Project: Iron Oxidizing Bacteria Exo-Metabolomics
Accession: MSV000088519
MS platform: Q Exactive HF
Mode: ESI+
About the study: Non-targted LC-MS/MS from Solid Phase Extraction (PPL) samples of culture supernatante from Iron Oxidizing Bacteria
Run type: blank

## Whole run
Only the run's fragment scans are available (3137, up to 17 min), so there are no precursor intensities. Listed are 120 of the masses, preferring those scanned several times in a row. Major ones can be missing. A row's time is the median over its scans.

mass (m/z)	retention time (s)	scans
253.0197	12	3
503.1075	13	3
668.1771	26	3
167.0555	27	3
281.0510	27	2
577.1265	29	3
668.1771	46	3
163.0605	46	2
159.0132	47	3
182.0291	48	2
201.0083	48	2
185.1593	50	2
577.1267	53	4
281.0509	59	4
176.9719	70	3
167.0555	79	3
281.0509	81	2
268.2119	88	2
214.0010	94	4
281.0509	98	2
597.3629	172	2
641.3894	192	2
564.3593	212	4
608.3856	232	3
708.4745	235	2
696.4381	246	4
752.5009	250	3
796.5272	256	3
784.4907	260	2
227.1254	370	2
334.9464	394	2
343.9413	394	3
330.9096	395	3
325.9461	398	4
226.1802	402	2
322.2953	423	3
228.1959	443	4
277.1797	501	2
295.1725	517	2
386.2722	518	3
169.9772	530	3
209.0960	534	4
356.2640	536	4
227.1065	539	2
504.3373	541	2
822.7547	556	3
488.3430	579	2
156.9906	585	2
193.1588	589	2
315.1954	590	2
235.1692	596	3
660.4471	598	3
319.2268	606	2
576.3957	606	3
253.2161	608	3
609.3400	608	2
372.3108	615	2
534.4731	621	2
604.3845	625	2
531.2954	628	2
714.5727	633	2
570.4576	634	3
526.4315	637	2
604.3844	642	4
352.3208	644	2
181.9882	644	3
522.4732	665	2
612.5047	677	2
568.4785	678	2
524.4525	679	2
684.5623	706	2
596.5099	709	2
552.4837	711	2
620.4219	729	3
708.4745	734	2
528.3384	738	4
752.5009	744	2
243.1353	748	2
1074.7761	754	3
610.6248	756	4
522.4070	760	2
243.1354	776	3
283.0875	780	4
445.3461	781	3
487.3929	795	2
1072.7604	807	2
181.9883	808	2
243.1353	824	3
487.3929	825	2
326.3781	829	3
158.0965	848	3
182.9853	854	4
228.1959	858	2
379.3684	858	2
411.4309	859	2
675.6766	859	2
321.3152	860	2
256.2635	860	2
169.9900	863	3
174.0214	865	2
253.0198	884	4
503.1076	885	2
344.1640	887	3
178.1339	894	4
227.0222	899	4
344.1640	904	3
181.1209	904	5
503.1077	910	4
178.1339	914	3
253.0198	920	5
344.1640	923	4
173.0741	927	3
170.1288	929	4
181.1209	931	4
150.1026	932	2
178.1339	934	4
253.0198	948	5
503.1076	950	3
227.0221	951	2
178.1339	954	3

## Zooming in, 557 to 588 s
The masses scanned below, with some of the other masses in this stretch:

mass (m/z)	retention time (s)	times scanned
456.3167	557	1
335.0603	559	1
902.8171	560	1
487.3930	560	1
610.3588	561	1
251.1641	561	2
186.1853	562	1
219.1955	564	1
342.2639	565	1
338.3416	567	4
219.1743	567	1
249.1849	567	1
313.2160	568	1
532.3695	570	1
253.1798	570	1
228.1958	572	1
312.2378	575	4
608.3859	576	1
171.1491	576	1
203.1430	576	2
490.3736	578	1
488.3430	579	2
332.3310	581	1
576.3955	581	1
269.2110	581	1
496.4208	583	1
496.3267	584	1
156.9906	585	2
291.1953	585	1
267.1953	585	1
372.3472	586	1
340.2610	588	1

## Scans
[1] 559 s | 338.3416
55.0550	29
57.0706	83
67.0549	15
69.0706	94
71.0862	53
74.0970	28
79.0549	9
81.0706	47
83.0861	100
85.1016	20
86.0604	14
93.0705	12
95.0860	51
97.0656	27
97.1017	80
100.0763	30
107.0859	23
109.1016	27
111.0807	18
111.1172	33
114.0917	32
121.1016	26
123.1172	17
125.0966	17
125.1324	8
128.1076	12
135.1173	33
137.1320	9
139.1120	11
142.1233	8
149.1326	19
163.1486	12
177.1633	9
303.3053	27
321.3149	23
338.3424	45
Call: FA 22:1 amide, C22H43NO, [M+H]+ (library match).
Peak assignments:
- m/z 55.0550 C4H7+
- m/z 57.0706 C4H9+
- m/z 67.0549 C5H7+
- m/z 69.0706 C5H9+
- m/z 71.0862 C5H11+
- m/z 79.0549 C6H7+
- m/z 81.0706 C6H9+
- m/z 83.0861 C6H11+
- m/z 85.1016 C6H13+
- m/z 86.0604 C4H8NO+
- m/z 93.0705 C7H9+
- m/z 95.0860 C7H11+
- m/z 97.0656 C6H9O+
- m/z 97.1017 C7H13+
- m/z 100.0763 C5H10NO+
- m/z 107.0859 C8H11+
- m/z 109.1016 C8H13+
- m/z 111.0807 C7H11O+
- m/z 111.1172 C8H15+
- m/z 114.0917 C6H12NO+
- m/z 121.1016 C9H13+
- m/z 123.1172 C9H15+
- m/z 125.0966 C8H13O+
- m/z 125.1324 C9H17+
- m/z 128.1076 C7H14NO+
- m/z 135.1173 C10H15+
- m/z 137.1320 C10H17+
- m/z 139.1120 C9H15O+
- m/z 142.1233 C8H16NO+
- m/z 149.1326 C11H17+
- m/z 163.1486 C12H19+
- m/z 303.3053 C22H39+ (H2O + NH3 lost)
- m/z 338.3424 C22H44NO+ precursor

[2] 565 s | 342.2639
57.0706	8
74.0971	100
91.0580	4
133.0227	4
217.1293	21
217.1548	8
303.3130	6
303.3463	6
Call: Tentative composition C19H36NO4+. Estimated probability 0.85.
Peak assignments:
- m/z 57.0706 C4H9+
- m/z 74.0971 C4H12N+

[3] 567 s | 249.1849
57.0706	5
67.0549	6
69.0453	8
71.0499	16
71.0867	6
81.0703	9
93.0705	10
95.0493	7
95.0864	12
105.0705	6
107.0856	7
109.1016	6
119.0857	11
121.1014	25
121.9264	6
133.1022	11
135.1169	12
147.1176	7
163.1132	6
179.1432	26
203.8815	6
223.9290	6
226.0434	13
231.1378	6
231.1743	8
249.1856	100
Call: Ion C16H25O2+, likely [M+H]+ of C16H24O2; structure open. Estimated probability 0.86.
Peak assignments:
- m/z 57.0706 C4H9+
- m/z 67.0549 C5H7+
- m/z 71.0499 C4H7O+
- m/z 71.0867 C5H11+
- m/z 81.0703 C6H9+
- m/z 93.0705 C7H9+
- m/z 95.0493 C6H7O+
- m/z 95.0864 C7H11+
- m/z 105.0705 C8H9+
- m/z 107.0856 C8H11+
- m/z 109.1016 C8H13+
- m/z 119.0857 C9H11+
- m/z 121.1014 C9H13+
- m/z 133.1022 C10H13+
- m/z 135.1169 C10H15+
- m/z 147.1176 C11H15+
- m/z 163.1132 C11H15O+ (C5H10O lost)
- m/z 179.1432 C12H19O+ (C4H6O lost)
- m/z 231.1743 C16H23O+ (H2O lost)
- m/z 249.1856 C16H25O2+ precursor

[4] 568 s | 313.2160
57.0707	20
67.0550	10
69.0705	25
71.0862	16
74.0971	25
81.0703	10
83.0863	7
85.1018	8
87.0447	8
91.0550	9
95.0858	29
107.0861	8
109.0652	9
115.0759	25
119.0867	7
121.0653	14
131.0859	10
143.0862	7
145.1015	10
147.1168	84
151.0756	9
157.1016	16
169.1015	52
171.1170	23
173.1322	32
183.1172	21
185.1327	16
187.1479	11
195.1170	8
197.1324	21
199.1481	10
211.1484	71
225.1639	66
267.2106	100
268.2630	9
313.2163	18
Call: Ion formula C21H29O2+; adduct and structure open. Estimated probability 1.00.
Peak assignments:
- m/z 57.0707 C4H9+
- m/z 67.0550 C5H7+
- m/z 69.0705 C5H9+
- m/z 71.0862 C5H11+
- m/z 81.0703 C6H9+
- m/z 83.0863 C6H11+
- m/z 85.1018 C6H13+
- m/z 87.0447 C4H7O2+
- m/z 91.0550 C7H7+
- m/z 95.0858 C7H11+
- m/z 107.0861 C8H11+
- m/z 109.0652 C7H9O+
- m/z 115.0759 C6H11O2+
- m/z 119.0867 C9H11+
- m/z 121.0653 C8H9O+
- m/z 131.0859 C10H11+
- m/z 143.0862 C11H11+
- m/z 145.1015 C11H13+
- m/z 147.1168 C11H15+
- m/z 151.0756 C9H11O2+
- m/z 157.1016 C12H13+
- m/z 169.1015 C13H13+
- m/z 171.1170 C13H15+
- m/z 173.1322 C13H17+
- m/z 183.1172 C14H15+
- m/z 185.1327 C14H17+
- m/z 187.1479 C14H19+
- m/z 195.1170 C15H15+
- m/z 197.1324 C15H17+
- m/z 199.1481 C15H19+
- m/z 211.1484 C16H19+
- m/z 225.1639 C17H21+ (C4H8O2 lost)
- m/z 313.2163 C21H29O2+ precursor

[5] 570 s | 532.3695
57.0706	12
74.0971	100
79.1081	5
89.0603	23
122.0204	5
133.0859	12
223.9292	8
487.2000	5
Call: By mass alone: 133.0859 C6H13O3+, 89.0603 C4H9O2+, 74.0971 C4H12N+, 57.0706 C4H9+. Often a marker: 89.0603 (polyethylene glycol unit); isomers are possible.

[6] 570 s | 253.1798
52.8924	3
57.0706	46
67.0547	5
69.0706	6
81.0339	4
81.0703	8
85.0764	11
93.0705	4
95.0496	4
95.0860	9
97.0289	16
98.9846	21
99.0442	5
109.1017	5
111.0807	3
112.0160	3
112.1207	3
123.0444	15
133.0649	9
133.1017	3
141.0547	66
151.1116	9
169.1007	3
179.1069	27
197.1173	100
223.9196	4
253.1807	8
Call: Ion C15H25O3+, likely [M+H]+ of C15H24O3; structure open. Estimated probability 0.92.
Peak assignments:
- m/z 57.0706 C4H9+
- m/z 67.0547 C5H7+
- m/z 69.0706 C5H9+
- m/z 81.0703 C6H9+
- m/z 95.0496 C6H7O+
- m/z 95.0860 C7H11+
- m/z 97.0289 C5H5O2+
- m/z 99.0442 C5H7O2+
- m/z 109.1017 C8H13+
- m/z 123.0444 C7H7O2+
- m/z 133.0649 C9H9O+
- m/z 141.0547 C7H9O3+
- m/z 151.1116 C10H15O+
- m/z 179.1069 C11H15O2+ (C4H10O lost)
- m/z 197.1173 C11H17O3+ (C4H8 lost)
- m/z 253.1807 C15H25O3+ precursor
Possible structures for C15H24O3 [M+H]+ (probability):
- 5,7-ditert-butyl-8-oxabicyclo[3.2.1]octane-3,6-dione, CC(C)(C)C1C(=O)C2(C(C)(C)C)CC(=O)CC1O2, p=0.09
- CC(C)(C)CC(=O)C=CC=CC(=O)OC(C)(C)C (in silico), p=0.04
- other, p=0.87

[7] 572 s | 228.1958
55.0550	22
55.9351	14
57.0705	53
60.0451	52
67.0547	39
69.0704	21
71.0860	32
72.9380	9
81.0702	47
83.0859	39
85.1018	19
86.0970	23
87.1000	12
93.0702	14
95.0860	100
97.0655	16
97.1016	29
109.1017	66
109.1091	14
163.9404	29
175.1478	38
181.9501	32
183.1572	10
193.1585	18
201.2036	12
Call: Ion C13H26NO2+, likely [M+H]+ of C13H25NO2; structure open. Estimated probability 0.80.
Peak assignments:
- m/z 55.0550 C4H7+
- m/z 57.0705 C4H9+
- m/z 60.0451 C2H6NO+
- m/z 67.0547 C5H7+
- m/z 69.0704 C5H9+
- m/z 71.0860 C5H11+
- m/z 81.0702 C6H9+
- m/z 83.0859 C6H11+
- m/z 85.1018 C6H13+
- m/z 86.0970 C5H12N+
- m/z 93.0702 C7H9+
- m/z 95.0860 C7H11+
- m/z 97.0655 C6H9O+
- m/z 97.1016 C7H13+
- m/z 109.1017 C8H13+
- m/z 175.1478 C13H19+ (2 H2O + NH3 lost)
- m/z 193.1585 C13H21O+ (H2O + NH3 lost)

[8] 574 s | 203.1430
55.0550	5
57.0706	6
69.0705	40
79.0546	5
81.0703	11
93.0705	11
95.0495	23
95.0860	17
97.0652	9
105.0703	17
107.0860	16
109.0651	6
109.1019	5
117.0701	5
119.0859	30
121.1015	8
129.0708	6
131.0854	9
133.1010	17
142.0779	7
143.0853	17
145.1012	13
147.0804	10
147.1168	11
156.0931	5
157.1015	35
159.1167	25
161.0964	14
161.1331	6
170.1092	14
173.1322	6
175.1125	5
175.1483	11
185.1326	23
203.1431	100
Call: Ion formula C14H19O+; adduct and structure open. Estimated probability 1.00.
Peak assignments:
- m/z 55.0550 C4H7+
- m/z 57.0706 C4H9+
- m/z 69.0705 C5H9+
- m/z 79.0546 C6H7+
- m/z 81.0703 C6H9+
- m/z 93.0705 C7H9+
- m/z 95.0495 C6H7O+
- m/z 95.0860 C7H11+
- m/z 97.0652 C6H9O+
- m/z 105.0703 C8H9+ (C6H10O lost)
- m/z 107.0860 C8H11+ (C6H8O lost)
- m/z 109.0651 C7H9O+ (C7H10 lost)
- m/z 109.1019 C8H13+ (C6H6O lost)
- m/z 117.0701 C9H9+ (C5H10O lost)
- m/z 119.0859 C9H11+ (C5H8O lost)
- m/z 121.1015 C9H13+ (C5H6O lost)
- m/z 129.0708 C10H9+ (C4H10O lost)
- m/z 131.0854 C10H11+ (C4H8O lost)
- m/z 133.1010 C10H13+ (C4H6O lost)
- m/z 142.0779 C11H10+•
- m/z 143.0853 C11H11+ (C3H8O lost)
- m/z 145.1012 C11H13+ (C3H6O lost)
- m/z 147.0804 C10H11O+ (C4H8 lost)
- m/z 147.1168 C11H15+ (C3H4O lost)
- m/z 156.0931 C12H12+•
- m/z 157.1015 C12H13+ (C2H6O lost)
- m/z 159.1167 C12H15+ (C2H4O lost)
- m/z 161.0964 C11H13O+ (C3H6 lost)
- m/z 161.1331 C12H17+ (C2H2O lost)
- m/z 170.1092 C13H14+•
- m/z 173.1322 C13H17+ (CH2O lost)
- m/z 175.1125 C12H15O+ (C2H4 lost)
- m/z 175.1483 C13H19+ (CO lost)
- m/z 185.1326 C14H17+ (H2O lost)
- m/z 203.1431 C14H19O+ precursor

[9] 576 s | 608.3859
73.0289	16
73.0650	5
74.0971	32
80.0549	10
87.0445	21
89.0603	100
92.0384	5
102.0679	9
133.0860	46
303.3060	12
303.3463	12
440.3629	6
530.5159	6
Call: Ion formula C26H58NO14+; adduct and structure open. Estimated probability 0.98. Likely class: Organooxygen compounds.
Peak assignments:
- m/z 73.0289 C3H5O2+
- m/z 73.0650 C4H9O+
- m/z 87.0445 C4H7O2+
- m/z 89.0603 C4H9O2+
- m/z 133.0860 C6H13O3+
- m/z 303.3060 C22H39+

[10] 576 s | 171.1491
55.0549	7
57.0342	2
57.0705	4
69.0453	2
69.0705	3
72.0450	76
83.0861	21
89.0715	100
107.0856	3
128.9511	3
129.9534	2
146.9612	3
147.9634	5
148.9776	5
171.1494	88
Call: Ion C9H19N2O+, likely [M+H]+ of C9H18N2O; structure open. Estimated probability 0.89.
Peak assignments:
- m/z 55.0549 C4H7+
- m/z 72.0450 C3H6NO+ (C6H13N lost)
- m/z 83.0861 C6H11+ (C3H8N2O lost)
- m/z 89.0715 C3H9N2O+ (C6H10 lost)
- m/z 171.1494 C9H19N2O+ precursor
Possible structures for C9H18N2O [M+H]+ (probability):
- 3-Cyclohexyl-1,1-dimethylurea, CN(C)C(=O)NC1CCCCC1, p=0.14
- other, p=0.86

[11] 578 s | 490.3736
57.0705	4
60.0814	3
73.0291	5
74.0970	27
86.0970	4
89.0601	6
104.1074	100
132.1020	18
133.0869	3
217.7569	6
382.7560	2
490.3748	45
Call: Likely LDGCC 16:0, CCCCCCCCCCCCCCCC(=O)OCC(O)COC(OCC[N+](C)(C)C)C(=O)[O-] or a close isomer (C26H51NO7, [M+H]+). Estimated probability 0.81.
Peak assignments:
- m/z 57.0705 C4H9+
- m/z 73.0291 C3H5O2+
- m/z 74.0970 C4H12N+
- m/z 104.1074 C5H14NO+
- m/z 132.1020 C6H14NO2+
- m/z 490.3748 C26H52NO7+ precursor

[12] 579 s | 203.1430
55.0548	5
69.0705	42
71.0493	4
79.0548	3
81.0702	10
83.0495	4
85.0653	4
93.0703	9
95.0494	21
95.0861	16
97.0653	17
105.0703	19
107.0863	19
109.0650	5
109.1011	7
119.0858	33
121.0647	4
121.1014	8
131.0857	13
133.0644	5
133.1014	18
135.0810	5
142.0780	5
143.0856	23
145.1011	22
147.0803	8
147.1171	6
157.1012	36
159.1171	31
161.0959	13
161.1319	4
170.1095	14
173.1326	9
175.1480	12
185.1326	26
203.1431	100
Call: Ion formula C14H19O+; adduct and structure open. Estimated probability 1.00.
Peak assignments:
- m/z 55.0548 C4H7+
- m/z 69.0705 C5H9+
- m/z 71.0493 C4H7O+
- m/z 79.0548 C6H7+
- m/z 81.0702 C6H9+
- m/z 83.0495 C5H7O+
- m/z 85.0653 C5H9O+
- m/z 93.0703 C7H9+
- m/z 95.0494 C6H7O+
- m/z 95.0861 C7H11+
- m/z 97.0653 C6H9O+
- m/z 105.0703 C8H9+ (C6H10O lost)
- m/z 107.0863 C8H11+ (C6H8O lost)
- m/z 109.0650 C7H9O+ (C7H10 lost)
- m/z 109.1011 C8H13+ (C6H6O lost)
- m/z 119.0858 C9H11+ (C5H8O lost)
- m/z 121.0647 C8H9O+ (C6H10 lost)
- m/z 121.1014 C9H13+ (C5H6O lost)
- m/z 131.0857 C10H11+ (C4H8O lost)
- m/z 133.0644 C9H9O+ (C5H10 lost)
- m/z 133.1014 C10H13+ (C4H6O lost)
- m/z 135.0810 C9H11O+ (C5H8 lost)
- m/z 142.0780 C11H10+•
- m/z 143.0856 C11H11+ (C3H8O lost)
- m/z 145.1011 C11H13+ (C3H6O lost)
- m/z 147.0803 C10H11O+ (C4H8 lost)
- m/z 147.1171 C11H15+ (C3H4O lost)
- m/z 157.1012 C12H13+ (C2H6O lost)
- m/z 159.1171 C12H15+ (C2H4O lost)
- m/z 161.0959 C11H13O+ (C3H6 lost)
- m/z 170.1095 C13H14+•
- m/z 173.1326 C13H17+ (CH2O lost)
- m/z 175.1480 C13H19+ (CO lost)
- m/z 185.1326 C14H17+ (H2O lost)
- m/z 203.1431 C14H19O+ precursor

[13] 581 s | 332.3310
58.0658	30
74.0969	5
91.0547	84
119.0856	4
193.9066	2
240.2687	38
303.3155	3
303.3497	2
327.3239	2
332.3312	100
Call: Ion formula C23H42N+; adduct and structure open. Estimated probability 1.00.
Peak assignments:
- m/z 58.0658 C3H8N+
- m/z 74.0969 C4H12N+
- m/z 91.0547 C7H7+
- m/z 119.0856 C9H11+
- m/z 240.2687 C16H34N+ (C7H8 lost)
- m/z 332.3312 C23H42N+ precursor

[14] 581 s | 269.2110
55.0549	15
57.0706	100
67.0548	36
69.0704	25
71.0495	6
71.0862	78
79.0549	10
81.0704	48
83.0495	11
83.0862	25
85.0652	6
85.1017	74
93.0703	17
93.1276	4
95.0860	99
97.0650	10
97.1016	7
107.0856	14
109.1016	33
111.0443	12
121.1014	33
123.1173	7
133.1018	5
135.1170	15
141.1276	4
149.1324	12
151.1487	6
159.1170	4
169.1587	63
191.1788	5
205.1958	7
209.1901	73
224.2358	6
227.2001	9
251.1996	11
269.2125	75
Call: Level 3: related to the [M+H-H2O]+ ion of 8-hydroxy-8-(3-octyloxiran-2-yl)octanoic acid, CCCCCCCCC1OC1C(O)CCCCCCC(=O)O, with -C2H4 (-28.0313 Da). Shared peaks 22, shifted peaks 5. Ion formula C16H29O3+. The scaffold is a hypothesis.
Peak assignments:
- m/z 55.0549 C4H7+
- m/z 57.0706 C4H9+
- m/z 67.0548 C5H7+
- m/z 69.0704 C5H9+
- m/z 71.0862 C5H11+
- m/z 79.0549 C6H7+
- m/z 81.0704 C6H9+
- m/z 83.0495 C5H7O+
- m/z 83.0862 C6H11+
- m/z 85.0652 C5H9O+
- m/z 85.1017 C6H13+
- m/z 93.0703 C7H9+
- m/z 95.0860 C7H11+
- m/z 97.0650 C6H9O+
- m/z 97.1016 C7H13+
- m/z 107.0856 C8H11+
- m/z 109.1016 C8H13+
- m/z 121.1014 C9H13+
- m/z 123.1173 C9H15+
- m/z 133.1018 C10H13+
- m/z 135.1170 C10H15+
- m/z 141.1276 C9H17O+
- m/z 149.1324 C11H17+
- m/z 151.1487 C11H19+
- m/z 205.1958 C15H25+ (CH2O2 + H2O lost)
- m/z 269.2125 C16H29O3+ precursor

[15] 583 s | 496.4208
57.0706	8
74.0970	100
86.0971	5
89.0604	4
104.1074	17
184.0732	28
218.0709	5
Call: By mass alone: 104.1074 C5H14NO+, 86.0971 C5H12N+, 74.0970 C4H12N+, 57.0706 C4H9+. Often a marker: 104.1074 (choline); isomers are possible.

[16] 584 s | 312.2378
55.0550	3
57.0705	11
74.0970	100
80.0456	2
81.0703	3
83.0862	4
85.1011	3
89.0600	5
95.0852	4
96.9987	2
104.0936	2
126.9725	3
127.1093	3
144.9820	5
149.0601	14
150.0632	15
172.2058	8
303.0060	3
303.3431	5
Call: By mass alone: 89.0600 C4H9O2+, 74.0970 C4H12N+, 57.0705 C4H9+.

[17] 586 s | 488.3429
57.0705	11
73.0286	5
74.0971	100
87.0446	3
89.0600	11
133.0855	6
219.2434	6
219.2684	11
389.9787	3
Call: By mass alone: 89.0600 C4H9O2+, 74.0971 C4H12N+, 73.0286 C3H5O2+, 57.0705 C4H9+.

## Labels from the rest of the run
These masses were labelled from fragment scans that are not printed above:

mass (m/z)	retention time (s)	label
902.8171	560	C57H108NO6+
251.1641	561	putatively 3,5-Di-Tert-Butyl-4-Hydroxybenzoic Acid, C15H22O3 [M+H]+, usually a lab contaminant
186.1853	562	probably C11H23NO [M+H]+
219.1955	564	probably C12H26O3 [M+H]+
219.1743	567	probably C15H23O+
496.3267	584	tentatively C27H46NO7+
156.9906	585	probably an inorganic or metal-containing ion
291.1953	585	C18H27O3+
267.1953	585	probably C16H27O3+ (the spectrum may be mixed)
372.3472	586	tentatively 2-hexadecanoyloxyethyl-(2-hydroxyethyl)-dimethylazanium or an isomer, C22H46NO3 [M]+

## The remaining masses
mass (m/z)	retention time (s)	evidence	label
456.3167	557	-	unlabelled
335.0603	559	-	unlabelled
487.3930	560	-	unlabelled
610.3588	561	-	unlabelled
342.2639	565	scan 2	tentatively C19H36NO4+
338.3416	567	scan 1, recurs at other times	putatively FA 22:1 amide, C22H43NO [M+H]+, usually a lab contaminant (perhaps background, or a peak's tail)
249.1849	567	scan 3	probably C16H24O2 [M+H]+
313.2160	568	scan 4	C21H29O2+
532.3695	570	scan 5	unlabelled
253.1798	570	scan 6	probably C15H24O3 [M+H]+
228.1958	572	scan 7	probably C13H25NO2 [M+H]+
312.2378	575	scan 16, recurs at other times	unlabelled (perhaps background, or a peak's tail)
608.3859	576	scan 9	C26H58NO14+
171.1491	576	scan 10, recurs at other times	probably C9H18N2O [M+H]+ (perhaps background, or a peak's tail)
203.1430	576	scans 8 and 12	C14H19O+
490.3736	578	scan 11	likely LDGCC 16:0 or an isomer, C26H51NO7 [M+H]+
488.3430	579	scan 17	unlabelled
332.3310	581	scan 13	C23H42N+
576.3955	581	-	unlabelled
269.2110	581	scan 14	C16H29O3+
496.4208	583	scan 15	unlabelled
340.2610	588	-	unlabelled